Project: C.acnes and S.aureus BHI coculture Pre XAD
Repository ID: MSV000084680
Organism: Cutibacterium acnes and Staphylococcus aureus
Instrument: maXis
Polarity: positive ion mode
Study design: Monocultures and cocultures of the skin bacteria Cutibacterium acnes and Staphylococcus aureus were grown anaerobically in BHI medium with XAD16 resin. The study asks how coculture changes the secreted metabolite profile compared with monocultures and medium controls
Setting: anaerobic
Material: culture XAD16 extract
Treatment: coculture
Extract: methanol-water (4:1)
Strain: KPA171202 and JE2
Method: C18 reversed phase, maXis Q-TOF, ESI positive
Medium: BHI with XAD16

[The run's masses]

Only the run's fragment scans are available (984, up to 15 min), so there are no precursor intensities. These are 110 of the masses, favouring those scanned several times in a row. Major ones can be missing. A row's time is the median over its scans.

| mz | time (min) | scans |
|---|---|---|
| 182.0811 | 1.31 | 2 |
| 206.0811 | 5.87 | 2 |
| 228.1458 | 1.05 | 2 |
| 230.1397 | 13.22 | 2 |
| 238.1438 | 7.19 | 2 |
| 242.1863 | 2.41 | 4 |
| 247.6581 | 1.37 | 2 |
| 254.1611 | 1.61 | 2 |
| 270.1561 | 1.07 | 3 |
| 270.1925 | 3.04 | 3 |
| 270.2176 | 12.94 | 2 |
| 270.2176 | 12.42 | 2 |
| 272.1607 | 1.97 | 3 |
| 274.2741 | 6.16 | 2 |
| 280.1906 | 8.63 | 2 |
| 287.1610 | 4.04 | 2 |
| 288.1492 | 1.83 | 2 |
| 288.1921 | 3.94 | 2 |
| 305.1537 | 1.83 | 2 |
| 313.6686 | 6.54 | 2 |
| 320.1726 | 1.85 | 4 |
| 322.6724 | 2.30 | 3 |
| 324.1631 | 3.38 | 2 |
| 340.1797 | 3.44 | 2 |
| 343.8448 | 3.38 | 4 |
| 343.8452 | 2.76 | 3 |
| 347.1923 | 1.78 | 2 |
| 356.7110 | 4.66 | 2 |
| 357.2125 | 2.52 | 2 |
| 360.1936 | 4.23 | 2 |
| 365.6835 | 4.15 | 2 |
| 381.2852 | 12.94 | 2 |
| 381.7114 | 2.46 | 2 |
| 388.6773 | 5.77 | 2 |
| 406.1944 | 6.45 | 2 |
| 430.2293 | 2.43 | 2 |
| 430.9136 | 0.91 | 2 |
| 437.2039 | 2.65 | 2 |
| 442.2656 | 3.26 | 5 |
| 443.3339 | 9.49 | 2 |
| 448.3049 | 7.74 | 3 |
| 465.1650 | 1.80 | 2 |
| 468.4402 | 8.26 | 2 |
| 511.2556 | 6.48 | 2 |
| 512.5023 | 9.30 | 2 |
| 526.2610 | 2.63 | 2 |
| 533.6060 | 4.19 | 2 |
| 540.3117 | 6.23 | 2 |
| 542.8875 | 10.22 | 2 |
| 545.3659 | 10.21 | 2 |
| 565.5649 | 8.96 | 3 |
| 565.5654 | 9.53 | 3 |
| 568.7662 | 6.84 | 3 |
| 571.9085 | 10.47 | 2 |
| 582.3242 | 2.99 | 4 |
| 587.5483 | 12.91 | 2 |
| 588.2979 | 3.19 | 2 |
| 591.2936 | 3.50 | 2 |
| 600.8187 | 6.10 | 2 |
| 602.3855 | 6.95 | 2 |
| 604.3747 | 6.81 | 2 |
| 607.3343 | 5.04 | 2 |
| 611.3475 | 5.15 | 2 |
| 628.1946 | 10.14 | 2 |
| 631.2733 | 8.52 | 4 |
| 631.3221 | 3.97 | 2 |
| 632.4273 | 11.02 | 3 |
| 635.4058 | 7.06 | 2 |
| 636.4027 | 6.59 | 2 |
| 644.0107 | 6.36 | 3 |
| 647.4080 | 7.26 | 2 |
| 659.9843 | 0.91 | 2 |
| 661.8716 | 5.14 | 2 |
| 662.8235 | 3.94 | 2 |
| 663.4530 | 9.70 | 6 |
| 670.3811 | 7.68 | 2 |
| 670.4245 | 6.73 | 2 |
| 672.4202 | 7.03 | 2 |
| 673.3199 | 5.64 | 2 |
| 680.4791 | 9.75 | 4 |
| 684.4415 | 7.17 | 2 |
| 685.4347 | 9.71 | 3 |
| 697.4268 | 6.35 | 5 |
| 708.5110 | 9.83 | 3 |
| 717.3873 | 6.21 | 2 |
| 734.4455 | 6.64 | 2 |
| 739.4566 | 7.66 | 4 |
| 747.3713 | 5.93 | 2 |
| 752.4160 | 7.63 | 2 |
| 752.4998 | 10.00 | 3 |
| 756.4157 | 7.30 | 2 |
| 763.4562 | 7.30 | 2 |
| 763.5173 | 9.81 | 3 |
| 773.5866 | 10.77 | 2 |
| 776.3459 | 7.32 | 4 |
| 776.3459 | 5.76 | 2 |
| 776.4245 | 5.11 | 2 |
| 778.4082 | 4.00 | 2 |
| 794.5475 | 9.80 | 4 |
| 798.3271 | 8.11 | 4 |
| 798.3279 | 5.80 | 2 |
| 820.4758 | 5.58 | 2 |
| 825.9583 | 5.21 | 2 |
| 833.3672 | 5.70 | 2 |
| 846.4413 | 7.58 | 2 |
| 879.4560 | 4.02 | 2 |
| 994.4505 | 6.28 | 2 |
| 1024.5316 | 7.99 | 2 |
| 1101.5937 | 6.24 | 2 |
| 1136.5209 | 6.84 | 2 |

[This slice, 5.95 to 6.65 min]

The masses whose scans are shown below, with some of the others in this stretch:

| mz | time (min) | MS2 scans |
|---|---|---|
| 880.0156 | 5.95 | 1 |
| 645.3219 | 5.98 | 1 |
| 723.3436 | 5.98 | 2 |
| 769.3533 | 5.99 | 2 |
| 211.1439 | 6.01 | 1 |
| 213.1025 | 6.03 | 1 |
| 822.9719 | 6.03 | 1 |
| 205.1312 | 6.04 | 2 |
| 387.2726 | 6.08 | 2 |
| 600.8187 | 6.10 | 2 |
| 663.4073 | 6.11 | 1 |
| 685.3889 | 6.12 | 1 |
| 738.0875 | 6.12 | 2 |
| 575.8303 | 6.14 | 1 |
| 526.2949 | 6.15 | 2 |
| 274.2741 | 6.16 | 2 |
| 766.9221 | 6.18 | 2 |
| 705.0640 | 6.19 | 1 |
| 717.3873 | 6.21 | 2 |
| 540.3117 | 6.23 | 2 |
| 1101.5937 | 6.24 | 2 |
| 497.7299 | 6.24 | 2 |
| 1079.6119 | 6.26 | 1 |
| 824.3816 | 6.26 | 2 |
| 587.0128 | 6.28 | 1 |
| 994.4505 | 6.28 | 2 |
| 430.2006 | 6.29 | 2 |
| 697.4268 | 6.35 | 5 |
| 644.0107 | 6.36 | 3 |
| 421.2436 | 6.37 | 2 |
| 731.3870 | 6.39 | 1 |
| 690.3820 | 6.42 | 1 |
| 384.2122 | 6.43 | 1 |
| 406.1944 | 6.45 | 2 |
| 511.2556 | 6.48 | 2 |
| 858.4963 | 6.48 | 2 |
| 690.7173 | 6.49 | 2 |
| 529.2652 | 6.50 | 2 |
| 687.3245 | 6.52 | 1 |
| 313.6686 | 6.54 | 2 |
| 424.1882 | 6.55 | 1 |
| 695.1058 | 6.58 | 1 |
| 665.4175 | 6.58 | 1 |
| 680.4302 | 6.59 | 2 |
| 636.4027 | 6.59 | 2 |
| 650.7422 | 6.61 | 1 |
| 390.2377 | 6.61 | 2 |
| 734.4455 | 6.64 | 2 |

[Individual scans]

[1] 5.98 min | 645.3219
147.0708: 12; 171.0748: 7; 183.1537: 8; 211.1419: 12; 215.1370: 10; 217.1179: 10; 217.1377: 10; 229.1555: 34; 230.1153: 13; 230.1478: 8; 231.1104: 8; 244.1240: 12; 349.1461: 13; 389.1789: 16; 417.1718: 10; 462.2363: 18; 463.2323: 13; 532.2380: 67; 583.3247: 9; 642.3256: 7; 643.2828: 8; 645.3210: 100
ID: Likely formula C29H46N6O9 ([M+Na]+, ion C29H46N6NaO9+). A better scan would help confirm this. (p = 0.71).
Peak assignments: 171.0748 C5H12N2NaO3+; 211.1419 C9H20N2NaO2+; 215.1370 C8H20N2NaO3+; 230.1153 C12H17NNaO2+; 230.1478 C8H21N3NaO3+; 231.1104 C11H16N2NaO2+; 244.1240 C19H16+•; 532.2380 C23H35N5NaO8+; 645.3210 C29H46N6NaO9+ (precursor)

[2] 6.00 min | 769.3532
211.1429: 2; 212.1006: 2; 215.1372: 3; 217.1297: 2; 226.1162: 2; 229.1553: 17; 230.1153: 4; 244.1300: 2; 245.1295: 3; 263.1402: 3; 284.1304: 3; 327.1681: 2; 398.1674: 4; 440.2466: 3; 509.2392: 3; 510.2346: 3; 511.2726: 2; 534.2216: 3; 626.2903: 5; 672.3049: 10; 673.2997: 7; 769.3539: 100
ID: Likely formula C39H50N6O9 ([M+Na]+, ion C39H50N6NaO9+). Another ion of the same compound would help confirm this. (p = 0.73).
Peak assignments: 211.1429 C9H17N5O+•; 212.1006 C7H15N3NaO3+; 215.1372 C8H20N2NaO3+; 217.1297 C8H17N4O3+; 226.1162 C8H17N3NaO3+; 229.1553 C11H21N2O3+; 230.1153 C12H17NNaO2+; 244.1300 C10H18N3O4+; 284.1304 C20H16N2+•; 327.1681 C17H24N2NaO3+; 398.1674 C16H24N5O7+; 769.3539 C39H50N6NaO9+ (precursor)

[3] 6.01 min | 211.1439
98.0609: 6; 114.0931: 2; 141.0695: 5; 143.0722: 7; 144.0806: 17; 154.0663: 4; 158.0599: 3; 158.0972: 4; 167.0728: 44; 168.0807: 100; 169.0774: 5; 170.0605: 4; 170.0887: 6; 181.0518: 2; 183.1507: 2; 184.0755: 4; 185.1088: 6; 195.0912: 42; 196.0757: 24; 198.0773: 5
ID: Ion formula probably C11H19N2O2+. This spectrum alone may not be enough to confirm it. Some main peaks are unassigned, so the spectrum may be mixed.

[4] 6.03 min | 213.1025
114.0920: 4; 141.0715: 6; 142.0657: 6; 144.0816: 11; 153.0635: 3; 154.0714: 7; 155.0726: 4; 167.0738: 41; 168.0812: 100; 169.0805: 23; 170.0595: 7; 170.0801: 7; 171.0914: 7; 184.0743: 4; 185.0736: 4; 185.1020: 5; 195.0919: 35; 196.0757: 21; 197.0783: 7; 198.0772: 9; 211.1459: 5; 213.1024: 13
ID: Likely formula C13H12N2O ([M+H]+, ion C13H13N2O+). (p = 0.96).
Peak assignments: 142.0657 C10H8N+ (loss of C3H5NO); 144.0816 C10H10N+ (loss of C3H3NO); 167.0738 C12H9N+•; 168.0812 C12H10N+ (loss of CH3NO); 170.0595 C11H8NO+ (loss of C2H5N); 171.0914 C11H11N2+ (loss of C2H2O); 195.0919 C13H11N2+ (loss of H2O); 196.0757 C13H10NO+ (loss of NH3); 213.1024 C13H13N2O+ (precursor)

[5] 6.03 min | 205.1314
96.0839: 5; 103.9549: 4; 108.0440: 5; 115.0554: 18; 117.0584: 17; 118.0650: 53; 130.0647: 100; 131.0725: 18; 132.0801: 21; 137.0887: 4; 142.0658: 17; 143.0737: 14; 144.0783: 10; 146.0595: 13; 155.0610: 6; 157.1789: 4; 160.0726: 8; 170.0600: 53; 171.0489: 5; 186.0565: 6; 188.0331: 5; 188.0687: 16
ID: No formula scored well. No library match.

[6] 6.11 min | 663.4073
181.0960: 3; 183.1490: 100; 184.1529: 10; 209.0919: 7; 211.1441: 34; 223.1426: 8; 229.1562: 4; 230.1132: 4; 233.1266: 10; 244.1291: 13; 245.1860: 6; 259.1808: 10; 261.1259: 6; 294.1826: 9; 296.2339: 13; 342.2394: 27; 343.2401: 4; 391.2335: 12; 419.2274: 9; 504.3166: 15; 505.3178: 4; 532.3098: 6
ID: Likely formula C33H54N6O8 ([M+H]+, ion C33H55N6O8+). (p = 0.97). Class: Polypeptides.
Peak assignments: 183.1490 C10H19N2O+; 209.0919 C10H13N2O3+; 211.1441 C11H19N2O2+; 230.1132 C9H16N3O4+; 244.1291 C10H18N3O4+; 245.1860 C12H25N2O3+; 259.1808 C16H23N2O+; 296.2339 C16H30N3O2+; 342.2394 C17H32N3O4+; 504.3166 C23H44N4O8+•

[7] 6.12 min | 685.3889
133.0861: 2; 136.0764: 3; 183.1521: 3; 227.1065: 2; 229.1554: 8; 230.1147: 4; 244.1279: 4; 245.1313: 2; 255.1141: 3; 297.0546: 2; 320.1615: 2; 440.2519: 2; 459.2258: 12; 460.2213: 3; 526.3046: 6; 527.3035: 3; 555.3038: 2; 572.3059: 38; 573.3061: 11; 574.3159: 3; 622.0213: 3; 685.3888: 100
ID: Appears at about the same time as scan 6, and the two masses fit one molecule, C33H54N6O8, as [M+H]+ there and [M+Na]+ here. That would make the ion C33H54N6NaO8+.
Peak assignments: 136.0764 C8H10NO+; 227.1065 C15H15O2+; 229.1554 C11H21N2O3+; 527.3035 C32H39N4O3+; 555.3038 C29H44N2NaO7+; 572.3059 C27H43N5NaO7+; 685.3888 C33H54N6NaO8+ (precursor)

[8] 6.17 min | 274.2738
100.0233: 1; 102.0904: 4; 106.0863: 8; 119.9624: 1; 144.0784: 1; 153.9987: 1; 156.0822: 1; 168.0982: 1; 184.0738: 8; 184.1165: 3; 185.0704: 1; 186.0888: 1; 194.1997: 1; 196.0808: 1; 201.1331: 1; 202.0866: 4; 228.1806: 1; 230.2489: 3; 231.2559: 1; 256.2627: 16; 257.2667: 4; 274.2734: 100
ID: Losses from the precursor: H2O to 256.2627. Low-mass fragments fit 106.0863 C4H12NO2+. No formula scored well. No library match.

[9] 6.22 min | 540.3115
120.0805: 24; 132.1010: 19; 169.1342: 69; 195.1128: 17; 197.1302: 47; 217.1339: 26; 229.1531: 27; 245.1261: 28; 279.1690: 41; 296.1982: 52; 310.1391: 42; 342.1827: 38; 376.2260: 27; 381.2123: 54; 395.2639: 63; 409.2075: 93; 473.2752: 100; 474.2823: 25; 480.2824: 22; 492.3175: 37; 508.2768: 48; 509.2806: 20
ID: Low-mass fragments fit 169.1342 C9H17N2O+, 120.0805 C8H10N+. No formula scored well. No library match.

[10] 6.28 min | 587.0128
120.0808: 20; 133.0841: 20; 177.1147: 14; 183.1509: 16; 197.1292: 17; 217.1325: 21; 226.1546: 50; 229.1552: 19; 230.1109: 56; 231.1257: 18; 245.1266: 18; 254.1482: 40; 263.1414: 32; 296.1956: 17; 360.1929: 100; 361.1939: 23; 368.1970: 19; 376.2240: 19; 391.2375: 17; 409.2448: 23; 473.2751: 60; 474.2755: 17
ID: Low-mass fragments fit 120.0808 C8H10N+. No formula scored well. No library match.

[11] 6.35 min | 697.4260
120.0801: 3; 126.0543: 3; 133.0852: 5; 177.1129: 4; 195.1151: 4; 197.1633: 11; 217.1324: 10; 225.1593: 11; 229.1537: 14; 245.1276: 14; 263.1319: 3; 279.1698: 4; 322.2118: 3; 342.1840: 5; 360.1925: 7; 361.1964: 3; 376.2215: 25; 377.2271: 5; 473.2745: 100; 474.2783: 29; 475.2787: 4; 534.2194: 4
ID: Likely formula C37H56N6O7 ([M+H]+, ion C37H57N6O7+).

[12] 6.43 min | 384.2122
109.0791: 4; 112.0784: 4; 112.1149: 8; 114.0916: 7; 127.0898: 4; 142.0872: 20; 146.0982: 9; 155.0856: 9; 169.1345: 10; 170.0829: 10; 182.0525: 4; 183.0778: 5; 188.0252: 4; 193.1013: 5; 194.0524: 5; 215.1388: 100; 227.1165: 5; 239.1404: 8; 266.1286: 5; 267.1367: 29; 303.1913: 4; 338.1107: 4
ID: Likely formula C18H29N3O6 ([M+H]+, ion C18H30N3O6+). (p = 0.94).
Peak assignments: 114.0916 C6H12NO+; 142.0872 C7H12NO2+; 155.0856 C12H11+; 169.1345 C9H17N2O+; 193.1013 C15H13+; 215.1388 C10H19N2O3+; 266.1286 C16H16N3O+; 267.1367 C16H17N3O+•

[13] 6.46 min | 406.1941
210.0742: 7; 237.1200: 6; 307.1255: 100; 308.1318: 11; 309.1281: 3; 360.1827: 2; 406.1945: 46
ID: Appears at about the same time as scan 12, and the two masses fit one molecule, C18H29N3O6, as [M+H]+ there and [M+Na]+ here. So this ion is probably C18H29N3NaO6+.

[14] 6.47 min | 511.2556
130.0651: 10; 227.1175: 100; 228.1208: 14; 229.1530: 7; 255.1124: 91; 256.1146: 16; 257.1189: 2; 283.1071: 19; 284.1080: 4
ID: Likely formula C27H34N4O6 ([M+H]+, ion C27H35N4O6+). (p = 0.95).
Peak assignments: 130.0651 C9H8N+; 227.1175 C14H15N2O+; 255.1124 C15H15N2O2+; 283.1071 C16H15N2O3+

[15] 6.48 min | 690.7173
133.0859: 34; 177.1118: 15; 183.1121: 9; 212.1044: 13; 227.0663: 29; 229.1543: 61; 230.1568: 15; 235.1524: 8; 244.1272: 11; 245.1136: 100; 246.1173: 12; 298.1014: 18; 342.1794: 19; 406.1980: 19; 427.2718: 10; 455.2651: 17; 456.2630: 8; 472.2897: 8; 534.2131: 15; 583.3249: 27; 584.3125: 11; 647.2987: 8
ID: Low-mass fragments fit 133.0859 C6H13O3+. No formula scored well. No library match.

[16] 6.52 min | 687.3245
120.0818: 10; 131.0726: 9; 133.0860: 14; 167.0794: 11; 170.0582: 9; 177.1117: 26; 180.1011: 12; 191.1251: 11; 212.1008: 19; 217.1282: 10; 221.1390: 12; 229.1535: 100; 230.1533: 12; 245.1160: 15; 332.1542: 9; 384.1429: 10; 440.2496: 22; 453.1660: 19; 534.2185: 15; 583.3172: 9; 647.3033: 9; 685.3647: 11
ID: Low-mass fragments fit 133.0860 C6H13O3+. No formula scored well. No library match.

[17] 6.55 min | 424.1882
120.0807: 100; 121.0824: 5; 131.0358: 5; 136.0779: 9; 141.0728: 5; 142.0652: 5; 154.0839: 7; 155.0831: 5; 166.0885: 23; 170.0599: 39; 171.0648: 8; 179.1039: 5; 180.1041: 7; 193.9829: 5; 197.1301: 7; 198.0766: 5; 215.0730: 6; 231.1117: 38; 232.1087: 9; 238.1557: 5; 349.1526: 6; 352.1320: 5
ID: Likely formula C23H25N3O5 ([M+H]+, ion C23H26N3O5+). A better scan would help confirm this. (p = 0.72).
Peak assignments: 120.0807 C8H10N+; 142.0652 C10H8N+; 170.0599 C11H8NO+; 198.0766 C9H12NO4+; 232.1087 C12H14N3O2+; 238.1557 C12H20N3O2+

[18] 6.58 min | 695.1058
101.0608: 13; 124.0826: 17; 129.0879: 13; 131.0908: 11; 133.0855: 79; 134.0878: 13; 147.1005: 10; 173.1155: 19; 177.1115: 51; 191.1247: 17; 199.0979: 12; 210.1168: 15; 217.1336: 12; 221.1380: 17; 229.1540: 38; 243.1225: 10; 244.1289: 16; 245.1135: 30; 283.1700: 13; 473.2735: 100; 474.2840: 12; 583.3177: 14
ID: No formula scored well. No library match.

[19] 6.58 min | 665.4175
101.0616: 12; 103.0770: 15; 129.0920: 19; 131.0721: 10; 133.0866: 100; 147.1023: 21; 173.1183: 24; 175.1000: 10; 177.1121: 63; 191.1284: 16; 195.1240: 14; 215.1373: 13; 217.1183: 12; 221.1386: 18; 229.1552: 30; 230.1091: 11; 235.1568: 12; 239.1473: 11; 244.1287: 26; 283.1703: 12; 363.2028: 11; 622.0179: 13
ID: Low-mass fragments fit 133.0866 C6H13O3+. No formula scored well. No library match.

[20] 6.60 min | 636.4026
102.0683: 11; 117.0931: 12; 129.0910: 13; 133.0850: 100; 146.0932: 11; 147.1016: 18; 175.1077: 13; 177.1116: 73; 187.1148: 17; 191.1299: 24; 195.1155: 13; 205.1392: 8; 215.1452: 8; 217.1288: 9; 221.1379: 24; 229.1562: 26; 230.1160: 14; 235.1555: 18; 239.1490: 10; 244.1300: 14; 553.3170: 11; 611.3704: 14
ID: Low-mass fragments fit 147.1016 C7H15O3+, 129.0910 C7H13O2+. No formula scored well. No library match.

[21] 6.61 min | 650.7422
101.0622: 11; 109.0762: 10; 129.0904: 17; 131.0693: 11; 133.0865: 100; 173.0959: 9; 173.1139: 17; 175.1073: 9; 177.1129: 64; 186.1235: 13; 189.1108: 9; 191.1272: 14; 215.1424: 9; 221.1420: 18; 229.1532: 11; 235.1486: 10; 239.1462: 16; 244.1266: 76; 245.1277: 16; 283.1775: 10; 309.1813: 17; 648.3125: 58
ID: Low-mass fragments fit 133.0865 C6H13O3+, 109.0762 C6H9N2+. No formula scored well. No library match.

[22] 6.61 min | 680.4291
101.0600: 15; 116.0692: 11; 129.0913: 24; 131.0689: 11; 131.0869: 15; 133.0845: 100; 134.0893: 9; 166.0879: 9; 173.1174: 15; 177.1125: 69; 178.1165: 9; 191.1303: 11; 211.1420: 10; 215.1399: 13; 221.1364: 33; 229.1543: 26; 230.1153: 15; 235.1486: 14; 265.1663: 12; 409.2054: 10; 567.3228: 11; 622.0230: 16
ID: Low-mass fragments fit 173.1174 C9H17O3+, 129.0913 C7H13O2+, 101.0600 C5H9O2+. No formula scored well. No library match.

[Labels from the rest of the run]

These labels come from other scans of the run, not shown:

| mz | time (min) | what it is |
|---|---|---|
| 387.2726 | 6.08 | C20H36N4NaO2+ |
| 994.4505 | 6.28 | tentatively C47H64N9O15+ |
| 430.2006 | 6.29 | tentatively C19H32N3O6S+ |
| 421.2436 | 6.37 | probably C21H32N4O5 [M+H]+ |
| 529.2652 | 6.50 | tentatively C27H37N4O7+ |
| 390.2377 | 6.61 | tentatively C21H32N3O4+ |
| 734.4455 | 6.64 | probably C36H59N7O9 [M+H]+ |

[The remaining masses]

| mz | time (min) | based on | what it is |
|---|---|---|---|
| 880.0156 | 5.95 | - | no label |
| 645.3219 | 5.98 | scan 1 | probably C29H46N6O9 [M+Na]+ |
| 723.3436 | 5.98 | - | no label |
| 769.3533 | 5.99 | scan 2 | probably C39H50N6O9 [M+Na]+ |
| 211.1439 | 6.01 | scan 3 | tentatively C11H19N2O2+ (the spectrum may be mixed) |
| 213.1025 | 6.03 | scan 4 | probably C13H12N2O [M+H]+ |
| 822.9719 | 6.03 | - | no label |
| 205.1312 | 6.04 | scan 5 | no label |
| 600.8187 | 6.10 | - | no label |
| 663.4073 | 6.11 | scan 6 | probably C33H54N6O8 [M+H]+ |
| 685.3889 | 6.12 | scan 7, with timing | probably [M+Na]+ of the molecule that gives 663.4073 (C33H54N6O8) |
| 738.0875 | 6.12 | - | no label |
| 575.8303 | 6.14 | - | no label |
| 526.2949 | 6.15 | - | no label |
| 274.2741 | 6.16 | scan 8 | no label |
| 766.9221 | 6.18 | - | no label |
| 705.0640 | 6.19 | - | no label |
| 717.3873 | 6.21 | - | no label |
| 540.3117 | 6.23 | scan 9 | no label |
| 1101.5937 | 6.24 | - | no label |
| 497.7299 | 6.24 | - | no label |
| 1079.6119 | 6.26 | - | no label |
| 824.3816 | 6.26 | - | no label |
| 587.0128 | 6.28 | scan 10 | no label |
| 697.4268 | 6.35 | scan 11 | probably C37H56N6O7 [M+H]+ |
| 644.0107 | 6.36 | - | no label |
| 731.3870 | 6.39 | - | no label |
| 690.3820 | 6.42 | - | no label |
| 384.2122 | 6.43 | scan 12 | probably C18H29N3O6 [M+H]+ |
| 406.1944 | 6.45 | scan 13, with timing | probably [M+Na]+ of the molecule that gives 384.2122 (C18H29N3O6) |
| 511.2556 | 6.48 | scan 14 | probably C27H34N4O6 [M+H]+ |
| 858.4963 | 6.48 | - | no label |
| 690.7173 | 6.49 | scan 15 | no label |
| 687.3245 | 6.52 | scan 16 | no label |
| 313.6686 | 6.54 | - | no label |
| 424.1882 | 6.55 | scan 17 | probably C23H25N3O5 [M+H]+ |
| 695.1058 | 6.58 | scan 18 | no label |
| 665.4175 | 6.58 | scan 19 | no label |
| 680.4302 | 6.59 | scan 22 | no label |
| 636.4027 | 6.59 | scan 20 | no label |
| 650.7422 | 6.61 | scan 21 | no label |

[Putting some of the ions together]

- At 6.11 min, 2 masses probably come from one molecule, C33H54N6O8: 663.4073 [M+H]+ and 685.3889 [M+Na]+.
- At 6.43 min, 2 masses probably come from one molecule, C18H29N3O6: 384.2122 [M+H]+ and 406.1944 [M+Na]+.